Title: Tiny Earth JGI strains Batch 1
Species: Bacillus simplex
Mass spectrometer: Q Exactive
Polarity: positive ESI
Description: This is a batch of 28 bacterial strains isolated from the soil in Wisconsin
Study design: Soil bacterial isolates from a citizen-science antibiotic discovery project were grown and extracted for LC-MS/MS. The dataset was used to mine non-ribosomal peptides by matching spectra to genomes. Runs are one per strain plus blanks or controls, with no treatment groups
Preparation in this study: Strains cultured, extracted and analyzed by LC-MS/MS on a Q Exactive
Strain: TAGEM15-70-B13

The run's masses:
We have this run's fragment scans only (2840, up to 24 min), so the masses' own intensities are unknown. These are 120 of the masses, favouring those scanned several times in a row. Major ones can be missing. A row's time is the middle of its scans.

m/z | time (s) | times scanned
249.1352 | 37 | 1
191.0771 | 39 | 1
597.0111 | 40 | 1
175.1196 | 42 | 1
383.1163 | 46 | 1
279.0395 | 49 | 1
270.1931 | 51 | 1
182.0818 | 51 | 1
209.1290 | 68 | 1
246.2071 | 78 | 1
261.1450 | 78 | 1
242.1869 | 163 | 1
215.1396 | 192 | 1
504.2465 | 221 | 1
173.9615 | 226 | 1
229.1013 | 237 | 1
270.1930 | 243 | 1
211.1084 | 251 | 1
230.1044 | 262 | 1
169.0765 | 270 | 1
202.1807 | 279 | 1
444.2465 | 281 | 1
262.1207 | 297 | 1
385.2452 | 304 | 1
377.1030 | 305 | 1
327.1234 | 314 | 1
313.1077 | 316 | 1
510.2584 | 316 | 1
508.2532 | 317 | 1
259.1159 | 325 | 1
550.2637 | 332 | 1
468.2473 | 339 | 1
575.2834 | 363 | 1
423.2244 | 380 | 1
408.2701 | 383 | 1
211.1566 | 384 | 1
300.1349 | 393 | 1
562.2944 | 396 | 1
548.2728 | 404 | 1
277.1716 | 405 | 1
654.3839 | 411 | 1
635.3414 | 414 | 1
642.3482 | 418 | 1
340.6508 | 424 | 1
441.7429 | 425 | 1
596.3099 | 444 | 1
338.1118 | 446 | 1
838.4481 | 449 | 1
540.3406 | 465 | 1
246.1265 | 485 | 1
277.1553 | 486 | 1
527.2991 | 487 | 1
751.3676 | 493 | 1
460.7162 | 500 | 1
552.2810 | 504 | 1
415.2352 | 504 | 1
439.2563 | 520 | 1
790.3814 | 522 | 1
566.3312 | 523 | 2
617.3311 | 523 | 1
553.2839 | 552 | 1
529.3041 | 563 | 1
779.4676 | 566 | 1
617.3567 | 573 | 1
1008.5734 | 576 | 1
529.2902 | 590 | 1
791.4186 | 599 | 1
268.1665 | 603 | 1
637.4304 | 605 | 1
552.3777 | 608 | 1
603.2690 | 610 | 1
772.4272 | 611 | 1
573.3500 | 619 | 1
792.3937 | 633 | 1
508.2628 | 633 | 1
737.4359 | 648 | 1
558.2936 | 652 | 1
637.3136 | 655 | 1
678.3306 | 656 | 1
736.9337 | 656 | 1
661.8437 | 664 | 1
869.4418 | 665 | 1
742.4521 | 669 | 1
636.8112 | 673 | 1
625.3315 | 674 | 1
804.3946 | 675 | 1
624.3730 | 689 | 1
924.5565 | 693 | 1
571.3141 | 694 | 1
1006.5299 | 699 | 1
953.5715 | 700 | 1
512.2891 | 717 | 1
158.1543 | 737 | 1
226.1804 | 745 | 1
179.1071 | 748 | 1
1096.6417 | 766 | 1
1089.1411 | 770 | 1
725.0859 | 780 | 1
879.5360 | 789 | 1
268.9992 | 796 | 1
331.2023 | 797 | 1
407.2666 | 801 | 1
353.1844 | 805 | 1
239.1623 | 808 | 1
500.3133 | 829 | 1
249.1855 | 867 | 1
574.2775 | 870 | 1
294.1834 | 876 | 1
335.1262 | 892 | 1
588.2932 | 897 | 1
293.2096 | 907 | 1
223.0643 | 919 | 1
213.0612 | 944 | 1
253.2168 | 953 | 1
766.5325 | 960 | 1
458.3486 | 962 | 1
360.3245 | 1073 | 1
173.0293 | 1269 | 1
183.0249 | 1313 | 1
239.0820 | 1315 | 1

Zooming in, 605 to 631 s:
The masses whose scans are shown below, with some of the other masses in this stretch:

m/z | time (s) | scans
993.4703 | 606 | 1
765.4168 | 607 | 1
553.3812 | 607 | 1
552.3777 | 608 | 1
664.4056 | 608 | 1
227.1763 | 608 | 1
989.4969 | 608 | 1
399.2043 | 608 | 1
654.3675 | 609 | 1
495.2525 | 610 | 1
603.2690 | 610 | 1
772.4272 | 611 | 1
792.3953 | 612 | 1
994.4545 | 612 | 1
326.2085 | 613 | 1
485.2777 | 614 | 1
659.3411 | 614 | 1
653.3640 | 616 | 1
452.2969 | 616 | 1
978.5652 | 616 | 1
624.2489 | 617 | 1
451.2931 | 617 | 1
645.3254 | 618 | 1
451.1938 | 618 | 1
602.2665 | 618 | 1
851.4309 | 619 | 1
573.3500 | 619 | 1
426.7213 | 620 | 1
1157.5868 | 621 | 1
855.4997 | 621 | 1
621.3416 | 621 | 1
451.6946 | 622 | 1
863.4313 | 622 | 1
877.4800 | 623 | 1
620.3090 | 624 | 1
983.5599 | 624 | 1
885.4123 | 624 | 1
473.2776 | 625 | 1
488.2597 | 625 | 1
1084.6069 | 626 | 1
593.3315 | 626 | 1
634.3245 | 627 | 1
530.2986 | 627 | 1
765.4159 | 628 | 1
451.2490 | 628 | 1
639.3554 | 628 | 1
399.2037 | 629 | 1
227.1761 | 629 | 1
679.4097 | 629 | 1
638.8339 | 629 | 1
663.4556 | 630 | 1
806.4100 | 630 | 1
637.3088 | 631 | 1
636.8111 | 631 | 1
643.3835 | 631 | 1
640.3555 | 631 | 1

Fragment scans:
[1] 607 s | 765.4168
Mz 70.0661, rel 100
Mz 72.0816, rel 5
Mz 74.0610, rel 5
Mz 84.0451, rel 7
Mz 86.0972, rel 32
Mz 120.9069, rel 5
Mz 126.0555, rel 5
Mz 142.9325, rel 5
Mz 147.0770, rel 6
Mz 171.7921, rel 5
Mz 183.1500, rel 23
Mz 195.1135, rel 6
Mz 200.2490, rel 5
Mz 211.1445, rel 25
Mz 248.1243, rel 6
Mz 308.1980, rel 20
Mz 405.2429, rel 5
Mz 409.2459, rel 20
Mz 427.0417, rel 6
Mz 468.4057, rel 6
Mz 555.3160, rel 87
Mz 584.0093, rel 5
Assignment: Likely formula C35H56N8O11 ([M+H]+, ion C35H57N8O11+). Estimated probability 0.93.
Peaks: m/z 70.0661 C4H8N+; m/z 72.0816 C4H10N+; m/z 74.0610 C3H8NO+; m/z 84.0451 C4H6NO+; m/z 86.0972 C5H12N+; m/z 126.0555 C6H8NO2+; m/z 147.0770 C5H11N2O3+; m/z 183.1500 C10H19N2O+; m/z 195.1135 C10H15N2O2+; m/z 211.1445 C11H19N2O2+; m/z 248.1243 C9H18N3O5+; m/z 308.1980 C16H26N3O3+; m/z 555.3160 C25H43N6O8+

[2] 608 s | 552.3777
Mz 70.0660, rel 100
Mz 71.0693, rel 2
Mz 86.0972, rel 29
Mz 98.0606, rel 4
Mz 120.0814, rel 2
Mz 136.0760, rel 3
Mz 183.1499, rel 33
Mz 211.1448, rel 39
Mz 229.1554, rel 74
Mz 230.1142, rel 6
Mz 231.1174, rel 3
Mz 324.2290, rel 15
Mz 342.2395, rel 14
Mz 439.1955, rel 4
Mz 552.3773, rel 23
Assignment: Likely formula C28H49N5O6 ([M+H]+, ion C28H50N5O6+). Estimated probability 0.93.
Candidates for C28H49N5O6 [M+H]+, with the chance of each: CC(C)CC(N)C(=O)N1CCCC1C(=O)NC(CC(C)C)C(=O)N1CCCC1C(=O)NC(CC(C)C)C(=O)O: 0.23; CCC(C)C(N)C(=O)N1CCCC1C(=O)NC(C(=O)N1CCCC1C(=O)NC(C(=O)O)C(C)CC)C(C)CC (in silico): 0.08; other: 0.69
Peaks: m/z 70.0660 C4H8N+; m/z 86.0972 C5H12N+; m/z 98.0606 C5H8NO+; m/z 183.1499 C10H19N2O+; m/z 211.1448 C11H19N2O2+; m/z 229.1554 C11H21N2O3+; m/z 230.1142 C9H16N3O4+; m/z 324.2290 C17H30N3O3+; m/z 342.2395 C17H32N3O4+; m/z 552.3773 C28H50N5O6+ (precursor)

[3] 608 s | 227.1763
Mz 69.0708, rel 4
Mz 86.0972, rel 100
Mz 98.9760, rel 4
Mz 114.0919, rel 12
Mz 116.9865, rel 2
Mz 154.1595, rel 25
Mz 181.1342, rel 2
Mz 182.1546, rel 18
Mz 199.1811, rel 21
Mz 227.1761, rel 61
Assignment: The ion is C12H23N2O2+. Estimated probability 1.00. Likely class: Carboxylic acids and derivatives.
Peaks: m/z 86.0972 C5H12N+; m/z 114.0919 C6H12NO+; m/z 154.1595 C10H20N+ (C2H3NO2 lost); m/z 182.1546 C11H20NO+ (CH3NO lost); m/z 199.1811 C11H23N2O+ (CO lost); m/z 227.1761 C12H23N2O2+ (precursor)

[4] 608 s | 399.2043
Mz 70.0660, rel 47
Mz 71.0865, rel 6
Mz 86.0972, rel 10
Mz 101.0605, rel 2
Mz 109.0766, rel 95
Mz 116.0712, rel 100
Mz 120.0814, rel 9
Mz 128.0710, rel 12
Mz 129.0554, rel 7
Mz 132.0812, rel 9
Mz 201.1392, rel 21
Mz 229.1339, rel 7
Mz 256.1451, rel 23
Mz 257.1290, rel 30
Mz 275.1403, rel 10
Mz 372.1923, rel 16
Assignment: Likely formula C21H26N4O4 ([M+H]+, ion C21H27N4O4+). Estimated probability 0.96.
Candidates for C21H26N4O4 [M+H]+, with the chance of each: N#CCN1CCCC1C(=O)NC(Cc1ccccc1)C(=O)N1CCCC1C(=O)O (in silico): 0.17; other: 0.83
Peaks: m/z 70.0660 C4H8N+; m/z 71.0865 C5H11+; m/z 86.0972 C5H12N+; m/z 109.0766 C6H9N2+; m/z 116.0712 C5H10NO2+; m/z 120.0814 C8H10N+; m/z 128.0710 C6H10NO2+; m/z 129.0554 C6H9O3+; m/z 132.0812 C9H10N+; m/z 201.1392 C13H17N2+; m/z 229.1339 C14H17N2O+; m/z 256.1451 C15H18N3O+; m/z 257.1290 C15H17N2O2+; m/z 275.1403 C15H19N2O3+; m/z 372.1923 C20H26N3O4+ (HCN lost)

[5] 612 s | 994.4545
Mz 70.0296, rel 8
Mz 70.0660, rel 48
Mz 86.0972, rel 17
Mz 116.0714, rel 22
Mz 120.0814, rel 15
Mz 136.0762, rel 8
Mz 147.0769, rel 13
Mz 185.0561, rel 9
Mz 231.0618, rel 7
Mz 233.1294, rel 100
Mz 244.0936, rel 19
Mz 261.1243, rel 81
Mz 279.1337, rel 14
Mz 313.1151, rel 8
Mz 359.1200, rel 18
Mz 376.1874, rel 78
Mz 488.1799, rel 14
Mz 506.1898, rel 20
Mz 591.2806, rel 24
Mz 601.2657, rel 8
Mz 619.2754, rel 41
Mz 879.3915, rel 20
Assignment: Best ion formula, uncertain: C45H65N9NaO15+. Another ion of the same compound would help confirm this. Estimated probability 0.59.
Peaks: m/z 70.0296 C3H4NO+; m/z 70.0660 C4H8N+; m/z 86.0972 C5H12N+; m/z 116.0714 C5H10NO2+; m/z 120.0814 C8H10N+; m/z 136.0762 C8H10NO+; m/z 147.0769 C5H11N2O3+; m/z 233.1294 C13H17N2O2+; m/z 261.1243 C14H17N2O3+; m/z 279.1337 C13H16N6Na+

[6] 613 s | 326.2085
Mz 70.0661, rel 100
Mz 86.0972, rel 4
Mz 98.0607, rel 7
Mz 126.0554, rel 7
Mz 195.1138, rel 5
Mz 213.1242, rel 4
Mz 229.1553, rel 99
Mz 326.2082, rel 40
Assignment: Likely formula C16H27N3O4 ([M+H]+, ion C16H28N3O4+). Estimated probability 0.96.
Candidates for C16H27N3O4 [M+H]+, with the chance of each: Pro-Ile-Pro, CCC(C)C(NC(=O)C1CCCN1)C(=O)N1CCCC1C(=O)O: 0.08; Ile-Pro-Pro, CCC(C)C(N)C(=O)N1CCCC1C(=O)N1CCCC1C(=O)O: 0.08; Pro-Leu-Pro, CC(C)CC(NC(=O)C1CCCN1)C(=O)N1CCCC1C(=O)O: 0.07; other: 0.77
Peaks: m/z 70.0661 C4H8N+; m/z 86.0972 C5H12N+; m/z 98.0607 C5H8NO+; m/z 126.0554 C6H8NO2+; m/z 195.1138 C10H15N2O2+; m/z 229.1553 C11H21N2O3+ (C5H7NO lost); m/z 326.2082 C16H28N3O4+ (precursor)

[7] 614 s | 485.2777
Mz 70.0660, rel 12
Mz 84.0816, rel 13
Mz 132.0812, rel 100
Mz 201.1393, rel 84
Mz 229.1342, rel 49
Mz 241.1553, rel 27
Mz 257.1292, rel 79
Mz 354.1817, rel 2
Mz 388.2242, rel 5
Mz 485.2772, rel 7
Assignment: Likely formula C26H36N4O5 ([M+H]+, ion C26H37N4O5+). Estimated probability 0.93.
Peaks: m/z 70.0660 C4H8N+; m/z 84.0816 C5H10N+; m/z 132.0812 C9H10N+; m/z 201.1393 C13H17N2+; m/z 229.1342 C14H17N2O+; m/z 241.1553 C12H21N2O3+; m/z 257.1292 C15H17N2O2+; m/z 388.2242 C21H30N3O4+ (C5H7NO lost); m/z 485.2772 C26H37N4O5+ (precursor)

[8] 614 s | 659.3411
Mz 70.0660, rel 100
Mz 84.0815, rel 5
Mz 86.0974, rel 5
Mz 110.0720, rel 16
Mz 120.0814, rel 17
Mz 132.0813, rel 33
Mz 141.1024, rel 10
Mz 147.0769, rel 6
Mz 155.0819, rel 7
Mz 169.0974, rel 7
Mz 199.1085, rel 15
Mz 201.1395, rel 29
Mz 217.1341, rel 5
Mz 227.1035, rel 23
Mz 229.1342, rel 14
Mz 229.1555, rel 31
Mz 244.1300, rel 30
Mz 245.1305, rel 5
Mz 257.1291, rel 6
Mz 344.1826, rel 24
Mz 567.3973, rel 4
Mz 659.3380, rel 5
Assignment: Likely formula C32H46N6O9 ([M+H]+, ion C32H47N6O9+). Estimated probability 0.94.
Peaks: m/z 70.0660 C4H8N+; m/z 84.0815 C5H10N+; m/z 86.0974 C5H12N+; m/z 110.0720 C5H8N3+; m/z 120.0814 C8H10N+; m/z 132.0813 C9H10N+; m/z 141.1024 C7H13N2O+; m/z 147.0769 C5H11N2O3+; m/z 155.0819 C7H11N2O2+; m/z 169.0974 C8H13N2O2+; m/z 199.1085 C9H15N2O3+; m/z 201.1395 C13H17N2+; m/z 217.1341 C13H17N2O+; m/z 227.1035 C10H15N2O4+; m/z 229.1342 C14H17N2O+; m/z 229.1555 C11H21N2O3+; m/z 244.1300 C10H18N3O4+; m/z 257.1291 C15H17N2O2+; m/z 344.1826 C15H26N3O6+; m/z 659.3380 C32H47N6O9+ (precursor)

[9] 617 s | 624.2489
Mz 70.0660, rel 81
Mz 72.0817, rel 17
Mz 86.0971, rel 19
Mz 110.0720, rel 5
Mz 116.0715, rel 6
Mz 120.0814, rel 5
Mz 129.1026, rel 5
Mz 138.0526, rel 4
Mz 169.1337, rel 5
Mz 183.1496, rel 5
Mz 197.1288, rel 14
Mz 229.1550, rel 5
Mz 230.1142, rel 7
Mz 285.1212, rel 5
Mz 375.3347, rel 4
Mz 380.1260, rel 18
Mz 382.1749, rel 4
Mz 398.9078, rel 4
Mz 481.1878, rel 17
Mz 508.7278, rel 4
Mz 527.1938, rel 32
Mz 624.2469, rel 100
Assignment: Likely formula C29H39N5O7S ([M+Na]+, ion C29H39N5NaO7S+). Estimated probability 0.96.
Candidates for C29H39N5O7S [M+Na]+, with the chance of each: CSCCC(NC(=O)C1CCC(=O)N1)C(=O)N1CCCC1C(=O)NC(Cc1ccccc1)C(=O)N1CCCC1C(=O)O (in silico): 0.16; other: 0.84
Peaks: m/z 70.0660 C4H8N+; m/z 72.0817 C4H10N+; m/z 86.0971 C5H12N+; m/z 110.0720 C5H8N3+; m/z 116.0715 C5H10NO2+; m/z 120.0814 C8H10N+; m/z 129.1026 C6H13N2O+; m/z 138.0526 C5H9NNaO2+; m/z 169.1337 C9H17N2O+; m/z 183.1496 C10H19N2O+; m/z 197.1288 C10H17N2O2+; m/z 229.1550 C11H21N2O3+; m/z 230.1142 C9H16N3O4+; m/z 624.2469 C29H39N5NaO7S+ (precursor)

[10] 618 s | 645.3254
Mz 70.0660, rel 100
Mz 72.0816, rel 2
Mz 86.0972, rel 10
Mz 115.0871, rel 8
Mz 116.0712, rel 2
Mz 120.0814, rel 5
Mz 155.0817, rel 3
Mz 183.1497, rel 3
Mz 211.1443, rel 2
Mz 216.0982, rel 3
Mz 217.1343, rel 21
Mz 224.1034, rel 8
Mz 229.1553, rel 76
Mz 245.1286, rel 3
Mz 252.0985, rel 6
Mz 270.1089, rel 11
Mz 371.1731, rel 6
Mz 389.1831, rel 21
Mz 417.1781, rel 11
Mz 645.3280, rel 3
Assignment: Likely formula C31H44N6O9 ([M+H]+, ion C31H45N6O9+). Estimated probability 0.93.
Peaks: m/z 70.0660 C4H8N+; m/z 86.0972 C5H12N+; m/z 115.0871 C5H11N2O+; m/z 120.0814 C8H10N+; m/z 217.1343 C13H17N2O+; m/z 224.1034 C10H14N3O3+; m/z 229.1553 C11H21N2O3+; m/z 252.0985 C11H14N3O4+; m/z 270.1089 C11H16N3O5+; m/z 371.1731 C19H23N4O4+; m/z 417.1781 C20H25N4O6+; m/z 645.3280 C31H45N6O9+ (precursor)

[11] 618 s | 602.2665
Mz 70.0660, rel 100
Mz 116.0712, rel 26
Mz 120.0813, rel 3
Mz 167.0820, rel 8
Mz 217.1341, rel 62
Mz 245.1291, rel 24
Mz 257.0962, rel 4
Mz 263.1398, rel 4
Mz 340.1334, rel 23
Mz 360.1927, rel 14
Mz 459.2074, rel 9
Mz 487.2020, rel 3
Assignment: Elutes with scan 9, and the two masses fit one molecule, C29H39N5O7S, as [M+Na]+ there and [M+H]+ here. So this ion is probably C29H40N5O7S+.
Candidates for C29H39N5O7S [M+H]+, with the chance of each: CSCCC(NC(=O)C1CCC(=O)N1)C(=O)N1CCCC1C(=O)NC(Cc1ccccc1)C(=O)N1CCCC1C(=O)O (in silico): 0.21; other: 0.79
Peaks: m/z 70.0660 C4H8N+; m/z 116.0712 C5H10NO2+; m/z 167.0820 C8H11N2O2+; m/z 217.1341 C13H17N2O+; m/z 245.1291 C14H17N2O2+; m/z 263.1398 C14H19N2O3+; m/z 340.1334 C15H22N3O4S+; m/z 459.2074 C23H31N4O4S+

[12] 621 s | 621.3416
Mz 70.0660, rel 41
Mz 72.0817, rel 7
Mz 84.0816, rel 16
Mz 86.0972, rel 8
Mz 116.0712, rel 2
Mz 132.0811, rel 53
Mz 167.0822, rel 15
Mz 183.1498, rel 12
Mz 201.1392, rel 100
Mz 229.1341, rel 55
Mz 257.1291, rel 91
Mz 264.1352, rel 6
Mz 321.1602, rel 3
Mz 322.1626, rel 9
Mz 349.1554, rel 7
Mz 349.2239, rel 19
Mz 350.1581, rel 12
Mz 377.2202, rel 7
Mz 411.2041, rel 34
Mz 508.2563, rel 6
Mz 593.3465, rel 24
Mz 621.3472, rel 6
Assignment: Likely formula C33H44N6O6 ([M+H]+, ion C33H45N6O6+). Estimated probability 0.97.
Peaks: m/z 70.0660 C4H8N+; m/z 72.0817 C4H10N+; m/z 84.0816 C5H10N+; m/z 86.0972 C5H12N+; m/z 132.0811 C9H10N+; m/z 167.0822 C8H11N2O2+; m/z 183.1498 C10H19N2O+; m/z 201.1392 C13H17N2+; m/z 229.1341 C14H17N2O+; m/z 257.1291 C15H17N2O2+; m/z 264.1352 C13H18N3O3+; m/z 349.1554 C21H21N2O3+; m/z 349.2239 C18H29N4O3+; m/z 377.2202 C19H29N4O4+; m/z 411.2041 C22H27N4O4+; m/z 508.2563 C27H34N5O5+; m/z 593.3465 C32H45N6O5+ (CO lost); m/z 621.3472 C33H45N6O6+ (precursor)

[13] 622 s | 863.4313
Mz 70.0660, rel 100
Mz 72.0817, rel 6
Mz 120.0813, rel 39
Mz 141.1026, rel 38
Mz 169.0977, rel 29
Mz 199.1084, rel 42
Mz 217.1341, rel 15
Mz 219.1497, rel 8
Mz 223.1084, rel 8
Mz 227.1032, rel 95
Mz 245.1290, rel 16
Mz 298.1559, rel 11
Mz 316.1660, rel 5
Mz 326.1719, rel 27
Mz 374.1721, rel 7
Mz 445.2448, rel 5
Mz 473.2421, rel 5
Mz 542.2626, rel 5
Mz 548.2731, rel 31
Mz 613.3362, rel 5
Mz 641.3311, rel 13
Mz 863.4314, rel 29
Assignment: Likely formula C43H58N8O11 ([M+H]+, ion C43H59N8O11+). Estimated probability 0.94. Likely class: Polypeptides.
Peaks: m/z 70.0660 C4H8N+; m/z 72.0817 C4H10N+; m/z 120.0813 C8H10N+; m/z 141.1026 C7H13N2O+; m/z 169.0977 C8H13N2O2+; m/z 199.1084 C9H15N2O3+; m/z 217.1341 C13H17N2O+; m/z 219.1497 C13H19N2O+; m/z 223.1084 C11H15N2O3+; m/z 227.1032 C10H15N2O4+; m/z 245.1290 C14H17N2O2+; m/z 298.1559 C17H20N3O2+; m/z 316.1660 C17H22N3O3+; m/z 326.1719 C15H24N3O5+; m/z 374.1721 C19H24N3O5+; m/z 548.2731 C26H38N5O8+; m/z 641.3311 C32H45N6O8+; m/z 863.4314 C43H59N8O11+ (precursor)

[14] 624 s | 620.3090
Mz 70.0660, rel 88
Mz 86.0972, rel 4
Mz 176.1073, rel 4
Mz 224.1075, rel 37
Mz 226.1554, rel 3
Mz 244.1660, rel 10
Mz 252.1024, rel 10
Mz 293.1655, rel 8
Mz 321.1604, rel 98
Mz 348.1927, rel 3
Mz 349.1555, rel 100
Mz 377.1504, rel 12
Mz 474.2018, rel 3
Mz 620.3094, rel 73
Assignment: Best ion formula, uncertain: C33H42N5O7+. Estimated probability 0.59.
Peaks: m/z 70.0660 C4H8N+; m/z 86.0972 C5H12N+; m/z 224.1075 C15H14NO+; m/z 244.1660 C11H22N3O3+; m/z 252.1024 C16H14NO2+; m/z 293.1655 C19H21N2O+; m/z 321.1604 C20H21N2O2+; m/z 349.1555 C21H21N2O3+; m/z 377.1504 C22H21N2O4+; m/z 620.3094 C33H42N5O7+ (precursor)

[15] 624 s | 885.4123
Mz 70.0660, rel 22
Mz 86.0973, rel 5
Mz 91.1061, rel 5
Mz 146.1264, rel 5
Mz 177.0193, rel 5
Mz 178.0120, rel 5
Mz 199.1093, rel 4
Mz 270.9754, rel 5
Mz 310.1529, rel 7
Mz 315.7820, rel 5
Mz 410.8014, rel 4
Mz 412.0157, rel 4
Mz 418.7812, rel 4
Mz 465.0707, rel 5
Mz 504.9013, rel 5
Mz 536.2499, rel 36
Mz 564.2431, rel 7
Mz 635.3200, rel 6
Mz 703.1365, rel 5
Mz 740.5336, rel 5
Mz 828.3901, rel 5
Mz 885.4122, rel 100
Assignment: Likely formula C43H58N8O11 ([M+Na]+, ion C43H58N8NaO11+). Another ion of the same compound would help confirm this. Estimated probability 0.84.
Peaks: m/z 70.0660 C4H8N+; m/z 86.0973 C5H12N+; m/z 177.0193 C9H5O4+; m/z 885.4122 C43H58N8NaO11+ (precursor)

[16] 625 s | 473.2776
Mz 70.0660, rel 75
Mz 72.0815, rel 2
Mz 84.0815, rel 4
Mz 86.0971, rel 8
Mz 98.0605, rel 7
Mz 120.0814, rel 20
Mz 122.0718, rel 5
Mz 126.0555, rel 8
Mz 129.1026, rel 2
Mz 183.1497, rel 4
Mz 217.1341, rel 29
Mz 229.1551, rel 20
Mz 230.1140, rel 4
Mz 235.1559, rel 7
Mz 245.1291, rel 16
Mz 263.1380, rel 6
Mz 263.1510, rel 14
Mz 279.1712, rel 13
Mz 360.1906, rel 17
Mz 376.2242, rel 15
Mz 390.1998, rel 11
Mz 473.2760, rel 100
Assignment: Likely formula C25H36N4O5 ([M+H]+, ion C25H37N4O5+). Estimated probability 0.96.
Candidates for C25H36N4O5 [M+H]+, with the chance of each: CC(C)CC(NC(=O)C(Cc1ccccc1)NC(=O)C1CCCN1C(=O)C1CCCN1)C(=O)O (in silico): 0.16; CCC(C)C(NC(=O)C(Cc1ccccc1)NC(=O)C1CCCN1C(=O)C1CCCN1)C(=O)O (in silico): 0.07; other: 0.77
Peaks: m/z 70.0660 C4H8N+; m/z 84.0815 C5H10N+; m/z 86.0971 C5H12N+; m/z 98.0605 C5H8NO+; m/z 120.0814 C8H10N+; m/z 122.0718 C6H8N3+; m/z 126.0555 C6H8NO2+; m/z 183.1497 C10H19N2O+; m/z 217.1341 C13H17N2O+; m/z 229.1551 C11H21N2O3+; m/z 230.1140 C9H16N3O4+; m/z 245.1291 C14H17N2O2+; m/z 263.1510 C13H19N4O2+; m/z 279.1712 C15H23N2O3+; m/z 376.2242 C20H30N3O4+ (C5H7NO lost); m/z 473.2760 C25H37N4O5+ (precursor)

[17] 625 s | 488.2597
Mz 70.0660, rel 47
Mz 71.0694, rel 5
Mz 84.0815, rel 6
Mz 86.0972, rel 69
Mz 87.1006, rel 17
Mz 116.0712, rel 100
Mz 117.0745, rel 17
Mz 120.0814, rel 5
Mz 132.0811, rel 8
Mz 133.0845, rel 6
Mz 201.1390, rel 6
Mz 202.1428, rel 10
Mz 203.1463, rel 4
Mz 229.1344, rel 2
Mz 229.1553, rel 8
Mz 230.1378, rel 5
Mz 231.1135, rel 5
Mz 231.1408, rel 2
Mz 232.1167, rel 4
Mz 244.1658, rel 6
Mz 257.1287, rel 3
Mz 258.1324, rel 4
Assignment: Small ions: 132.0811 C9H10N+, 116.0712 C5H10NO2+, 86.0972 C5H12N+, 84.0815 C5H10N+.

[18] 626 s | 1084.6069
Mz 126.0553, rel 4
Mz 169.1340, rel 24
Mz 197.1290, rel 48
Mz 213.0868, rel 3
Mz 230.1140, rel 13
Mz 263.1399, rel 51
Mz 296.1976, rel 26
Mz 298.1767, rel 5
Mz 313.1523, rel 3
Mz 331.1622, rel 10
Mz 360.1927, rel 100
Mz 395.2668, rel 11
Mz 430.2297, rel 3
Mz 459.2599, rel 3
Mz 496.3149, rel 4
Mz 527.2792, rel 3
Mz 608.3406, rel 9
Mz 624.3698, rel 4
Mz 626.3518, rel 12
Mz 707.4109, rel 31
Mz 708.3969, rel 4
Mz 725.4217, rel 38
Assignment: Tentatively CC(C)C(NC(=O)C(NC(=O)C1CCCN1C(=O)C(NC(=O)C(CCC(N)=O)NC(=O)C(N)C(C)O)C(C)O)C(C)C)C(=O)NC(C(=O)N1CCCC1C(=O)N1CCCC1C(=O)NC(Cc1ccccc1)C(=O)O)C(C)C or a related isomer (C52H81N11O14, [M+H]+). Estimated probability 0.51.
Candidates for C52H81N11O14 [M+H]+, with the chance of each: CC(C)C(NC(=O)C(NC(=O)C1CCCN1C(=O)C(NC(=O)C(CCC(N)=O)NC(=O)C(N)C(C)O)C(C)O)C(C)C)C(=O)NC(C(=O)N1CCCC1C(=O)N1CCCC1C(=O)NC(Cc1ccccc1)C(=O)O)C(C)C: 0.35; other: 0.65
Peaks: m/z 169.1340 C9H17N2O+; m/z 197.1290 C10H17N2O2+; m/z 230.1140 C9H16N3O4+; m/z 263.1399 C14H19N2O3+; m/z 296.1976 C15H26N3O3+; m/z 298.1767 C14H24N3O4+; m/z 360.1927 C19H26N3O4+

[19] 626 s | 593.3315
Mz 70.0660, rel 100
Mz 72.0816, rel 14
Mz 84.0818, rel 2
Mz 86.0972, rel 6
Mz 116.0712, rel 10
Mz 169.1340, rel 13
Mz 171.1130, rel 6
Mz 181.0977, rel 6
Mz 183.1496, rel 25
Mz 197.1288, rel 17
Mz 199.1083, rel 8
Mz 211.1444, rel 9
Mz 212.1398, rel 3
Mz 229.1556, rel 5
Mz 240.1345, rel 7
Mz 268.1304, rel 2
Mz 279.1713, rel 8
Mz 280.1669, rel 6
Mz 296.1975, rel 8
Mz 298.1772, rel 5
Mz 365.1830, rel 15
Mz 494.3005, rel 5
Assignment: Likely formula C28H44N6O8 ([M+H]+, ion C28H45N6O8+). Estimated probability 0.94.
Peaks: m/z 70.0660 C4H8N+; m/z 72.0816 C4H10N+; m/z 86.0972 C5H12N+; m/z 116.0712 C5H10NO2+; m/z 169.1340 C9H17N2O+; m/z 171.1130 C8H15N2O2+; m/z 181.0977 C9H13N2O2+; m/z 183.1496 C10H19N2O+; m/z 197.1288 C10H17N2O2+; m/z 199.1083 C9H15N2O3+; m/z 211.1444 C11H19N2O2+; m/z 229.1556 C11H21N2O3+; m/z 240.1345 C11H18N3O3+; m/z 279.1713 C15H23N2O3+; m/z 280.1669 C14H22N3O3+; m/z 296.1975 C15H26N3O3+; m/z 298.1772 C14H24N3O4+; m/z 365.1830 C17H25N4O5+

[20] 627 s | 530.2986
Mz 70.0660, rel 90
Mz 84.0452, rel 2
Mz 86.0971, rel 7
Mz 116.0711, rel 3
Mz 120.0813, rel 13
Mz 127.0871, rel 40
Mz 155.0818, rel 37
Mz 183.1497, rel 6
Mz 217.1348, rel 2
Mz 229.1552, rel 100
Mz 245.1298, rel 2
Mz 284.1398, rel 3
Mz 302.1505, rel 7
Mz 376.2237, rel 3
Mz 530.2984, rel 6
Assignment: Likely formula C27H39N5O6 ([M+H]+, ion C27H40N5O6+). Estimated probability 0.98.
Candidates for C27H39N5O6 [M+H]+, with the chance of each: CCC(C)C(NC(=O)C1CCCN1C(=O)C(Cc1ccccc1)NC(=O)C1CCCN1C(=O)CN)C(=O)O: 0.49; CC(C)CC(NC(=O)C1CCCN1C(=O)C(Cc1ccccc1)NC(=O)C1CCCN1C(=O)CN)C(=O)O: 0.21; other: 0.30
Peaks: m/z 70.0660 C4H8N+; m/z 86.0971 C5H12N+; m/z 120.0813 C8H10N+; m/z 127.0871 C6H11N2O+; m/z 155.0818 C7H11N2O2+; m/z 183.1497 C10H19N2O+; m/z 229.1552 C11H21N2O3+; m/z 302.1505 C16H20N3O3+; m/z 530.2984 C27H40N5O6+ (precursor)

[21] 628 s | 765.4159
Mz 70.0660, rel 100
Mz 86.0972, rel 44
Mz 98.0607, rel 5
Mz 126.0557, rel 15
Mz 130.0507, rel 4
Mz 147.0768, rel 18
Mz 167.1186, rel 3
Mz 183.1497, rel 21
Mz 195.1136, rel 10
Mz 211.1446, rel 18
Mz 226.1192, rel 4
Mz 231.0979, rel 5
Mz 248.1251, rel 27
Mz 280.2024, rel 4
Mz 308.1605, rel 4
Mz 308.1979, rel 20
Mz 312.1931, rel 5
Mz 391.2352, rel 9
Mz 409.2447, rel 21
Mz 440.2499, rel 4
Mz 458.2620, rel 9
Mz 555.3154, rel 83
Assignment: Likely formula C35H56N8O11 ([M+H]+, ion C35H57N8O11+). Estimated probability 0.93. Likely class: Polypeptides.
Peaks: m/z 70.0660 C4H8N+; m/z 86.0972 C5H12N+; m/z 98.0607 C5H8NO+; m/z 126.0557 C6H8NO2+; m/z 130.0507 C5H8NO3+; m/z 147.0768 C5H11N2O3+; m/z 183.1497 C10H19N2O+; m/z 195.1136 C10H15N2O2+; m/z 211.1446 C11H19N2O2+; m/z 231.0979 C9H15N2O5+; m/z 248.1251 C9H18N3O5+; m/z 308.1979 C16H26N3O3+; m/z 312.1931 C15H26N3O4+; m/z 409.2447 C19H37O9+; m/z 555.3154 C25H43N6O8+

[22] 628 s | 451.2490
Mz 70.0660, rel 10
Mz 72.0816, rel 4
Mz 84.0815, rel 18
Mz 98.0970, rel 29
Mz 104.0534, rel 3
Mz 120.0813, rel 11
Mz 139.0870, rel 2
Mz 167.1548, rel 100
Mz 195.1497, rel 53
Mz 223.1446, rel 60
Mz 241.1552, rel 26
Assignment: Small ions: 167.1548 C10H19N2+, 120.0813 C8H10N+, 98.0970 C6H12N+, 84.0815 C5H10N+.

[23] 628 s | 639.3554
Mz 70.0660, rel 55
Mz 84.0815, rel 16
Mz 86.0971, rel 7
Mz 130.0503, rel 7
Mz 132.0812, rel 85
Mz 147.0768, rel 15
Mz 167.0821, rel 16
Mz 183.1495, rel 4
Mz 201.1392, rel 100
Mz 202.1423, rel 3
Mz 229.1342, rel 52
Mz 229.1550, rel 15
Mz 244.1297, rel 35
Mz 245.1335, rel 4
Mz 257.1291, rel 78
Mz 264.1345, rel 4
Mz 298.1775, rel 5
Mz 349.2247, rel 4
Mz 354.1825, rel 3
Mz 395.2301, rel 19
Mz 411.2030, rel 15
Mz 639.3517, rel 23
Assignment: Small ions: 167.0821 C8H11N2O2+, 147.0768 C5H11N2O3+, 132.0812 C9H10N+, 130.0503 C5H8NO3+, 86.0971 C5H12N+, 84.0815 C5H10N+. Tentative formulas, best first: C38H47N4O5+ 0.21.

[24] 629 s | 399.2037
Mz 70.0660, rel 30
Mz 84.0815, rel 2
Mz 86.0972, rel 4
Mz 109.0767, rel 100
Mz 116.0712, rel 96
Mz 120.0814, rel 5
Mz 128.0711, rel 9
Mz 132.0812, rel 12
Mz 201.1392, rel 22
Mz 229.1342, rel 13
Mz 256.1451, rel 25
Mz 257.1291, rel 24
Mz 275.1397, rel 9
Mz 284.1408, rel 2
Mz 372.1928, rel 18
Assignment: Likely formula C21H26N4O4 ([M+H]+, ion C21H27N4O4+). Estimated probability 0.99.
Candidates for C21H26N4O4 [M+H]+, with the chance of each: N#CCN1CCCC1C(=O)NC(Cc1ccccc1)C(=O)N1CCCC1C(=O)O (in silico): 0.17; other: 0.83
Peaks: m/z 70.0660 C4H8N+; m/z 109.0767 C6H9N2+; m/z 116.0712 C5H10NO2+; m/z 120.0814 C8H10N+; m/z 128.0711 C6H10NO2+; m/z 132.0812 C9H10N+; m/z 201.1392 C13H17N2+; m/z 229.1342 C14H17N2O+; m/z 256.1451 C15H18N3O+; m/z 257.1291 C15H17N2O2+; m/z 275.1397 C15H19N2O3+; m/z 372.1928 C20H26N3O4+ (HCN lost)

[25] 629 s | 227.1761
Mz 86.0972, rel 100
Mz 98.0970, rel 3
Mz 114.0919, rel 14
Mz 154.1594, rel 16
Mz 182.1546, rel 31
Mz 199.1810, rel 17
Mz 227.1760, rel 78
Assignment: The ion is C12H23N2O2+. Estimated probability 1.00.
Peaks: m/z 86.0972 C5H12N+; m/z 114.0919 C6H12NO+; m/z 154.1594 C10H20N+ (C2H3NO2 lost); m/z 182.1546 C11H20NO+ (CH3NO lost); m/z 199.1810 C11H23N2O+ (CO lost); m/z 227.1760 C12H23N2O2+ (precursor)

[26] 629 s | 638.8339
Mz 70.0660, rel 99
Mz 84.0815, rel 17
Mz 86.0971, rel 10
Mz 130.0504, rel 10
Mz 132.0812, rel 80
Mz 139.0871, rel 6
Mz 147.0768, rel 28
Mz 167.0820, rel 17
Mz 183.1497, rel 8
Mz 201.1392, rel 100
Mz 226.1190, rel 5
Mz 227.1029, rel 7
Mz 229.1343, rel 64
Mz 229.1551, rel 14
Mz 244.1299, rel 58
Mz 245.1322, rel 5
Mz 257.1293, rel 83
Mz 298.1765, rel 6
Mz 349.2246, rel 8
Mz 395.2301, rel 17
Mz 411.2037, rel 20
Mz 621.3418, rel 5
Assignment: Small ions: 167.0820 C8H11N2O2+, 147.0768 C5H11N2O3+, 139.0871 C7H11N2O+, 132.0812 C9H10N+, 130.0504 C5H8NO3+, 86.0971 C5H12N+, 84.0815 C5H10N+.

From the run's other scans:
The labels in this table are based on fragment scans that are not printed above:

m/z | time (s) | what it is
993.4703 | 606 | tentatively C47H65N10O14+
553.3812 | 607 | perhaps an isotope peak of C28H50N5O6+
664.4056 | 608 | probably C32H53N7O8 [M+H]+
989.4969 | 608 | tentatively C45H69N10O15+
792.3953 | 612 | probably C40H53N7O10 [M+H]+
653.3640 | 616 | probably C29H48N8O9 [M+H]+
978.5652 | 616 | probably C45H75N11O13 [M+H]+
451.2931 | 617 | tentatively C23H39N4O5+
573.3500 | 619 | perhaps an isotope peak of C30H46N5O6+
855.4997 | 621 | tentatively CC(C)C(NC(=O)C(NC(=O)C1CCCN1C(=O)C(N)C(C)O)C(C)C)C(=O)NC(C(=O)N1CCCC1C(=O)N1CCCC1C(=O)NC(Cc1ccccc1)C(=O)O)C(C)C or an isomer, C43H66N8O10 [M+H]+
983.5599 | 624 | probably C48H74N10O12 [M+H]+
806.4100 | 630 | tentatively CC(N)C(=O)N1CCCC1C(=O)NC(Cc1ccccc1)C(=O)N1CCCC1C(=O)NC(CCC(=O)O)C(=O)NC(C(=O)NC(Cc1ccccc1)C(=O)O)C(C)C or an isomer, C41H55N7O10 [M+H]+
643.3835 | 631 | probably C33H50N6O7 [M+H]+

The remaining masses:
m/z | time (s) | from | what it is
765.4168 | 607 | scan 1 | probably C35H56N8O11 [M+H]+
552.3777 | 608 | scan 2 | probably C28H49N5O6 [M+H]+
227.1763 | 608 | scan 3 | C12H23N2O2+
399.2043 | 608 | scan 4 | probably C21H26N4O4 [M+H]+
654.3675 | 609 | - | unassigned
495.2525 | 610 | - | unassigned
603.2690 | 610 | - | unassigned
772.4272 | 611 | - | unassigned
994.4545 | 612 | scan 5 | tentatively C45H65N9NaO15+
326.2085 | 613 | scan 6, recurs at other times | probably C16H27N3O4 [M+H]+ (perhaps background, or a peak's tail)
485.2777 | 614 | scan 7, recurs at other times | probably C26H36N4O5 [M+H]+ (perhaps background, or a peak's tail)
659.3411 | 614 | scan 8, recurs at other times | probably C32H46N6O9 [M+H]+ (perhaps background, or a peak's tail)
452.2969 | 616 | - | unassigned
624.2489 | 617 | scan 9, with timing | probably [M+Na]+ of the molecule that gives 602.2665 (C29H39N5O7S)
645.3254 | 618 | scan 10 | probably C31H44N6O9 [M+H]+
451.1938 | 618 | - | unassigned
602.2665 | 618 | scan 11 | probably C29H39N5O7S [M+H]+
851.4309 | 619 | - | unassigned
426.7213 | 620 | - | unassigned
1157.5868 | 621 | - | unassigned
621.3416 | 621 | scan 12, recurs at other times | probably C33H44N6O6 [M+H]+ (perhaps background, or a peak's tail)
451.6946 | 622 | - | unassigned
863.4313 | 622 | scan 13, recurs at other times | probably C43H58N8O11 [M+H]+ (perhaps background, or a peak's tail)
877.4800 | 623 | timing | probably [M+Na]+ of the molecule that gives 855.4997 (C43H66N8O10)
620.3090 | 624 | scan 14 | tentatively C33H42N5O7+
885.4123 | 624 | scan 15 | probably C43H58N8O11 [M+Na]+
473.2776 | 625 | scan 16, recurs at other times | probably C25H36N4O5 [M+H]+ (perhaps background, or a peak's tail)
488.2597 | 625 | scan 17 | unassigned
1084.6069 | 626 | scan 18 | tentatively CC(C)C(NC(=O)C(NC(=O)C1CCCN1C(=O)C(NC(=O)C(CCC(N)=O)NC(=O)C(N)C(C)O)C(C)O)C(C)C)C(=O)NC(C(=O)N1CCCC1C(=O)N1CCCC1C(=O)NC(Cc1ccccc1)C(=O)O)C(C)C or an isomer, C52H81N11O14 [M+H]+
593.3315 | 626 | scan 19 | probably C28H44N6O8 [M+H]+
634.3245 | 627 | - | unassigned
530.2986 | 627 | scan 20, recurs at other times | probably C27H39N5O6 [M+H]+ (perhaps background, or a peak's tail)
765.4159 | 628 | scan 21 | probably C35H56N8O11 [M+H]+
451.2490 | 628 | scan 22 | unassigned
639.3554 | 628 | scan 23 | unassigned
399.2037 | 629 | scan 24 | probably C21H26N4O4 [M+H]+
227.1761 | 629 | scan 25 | C12H23N2O2+
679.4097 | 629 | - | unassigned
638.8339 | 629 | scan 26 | unassigned
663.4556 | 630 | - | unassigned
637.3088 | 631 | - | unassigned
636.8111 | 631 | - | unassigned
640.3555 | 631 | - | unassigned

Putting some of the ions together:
- At 618 s, 2 masses probably come from one molecule, C29H39N5O7S: 602.2665 [M+H]+ and 624.2489 [M+Na]+.
- At 621 s, 2 masses probably come from one molecule, tentatively CC(C)C(NC(=O)C(NC(=O)C1CCCN1C(=O)C(N)C(C)O)C(C)C)C(=O)NC(C(=O)N1CCCC1C(=O)N1CCCC1C(=O)NC(Cc1ccccc1)C(=O)O)C(C)C or an isomer (C43H66N8O10): 855.4997 [M+H]+ and 877.4800 [M+Na]+.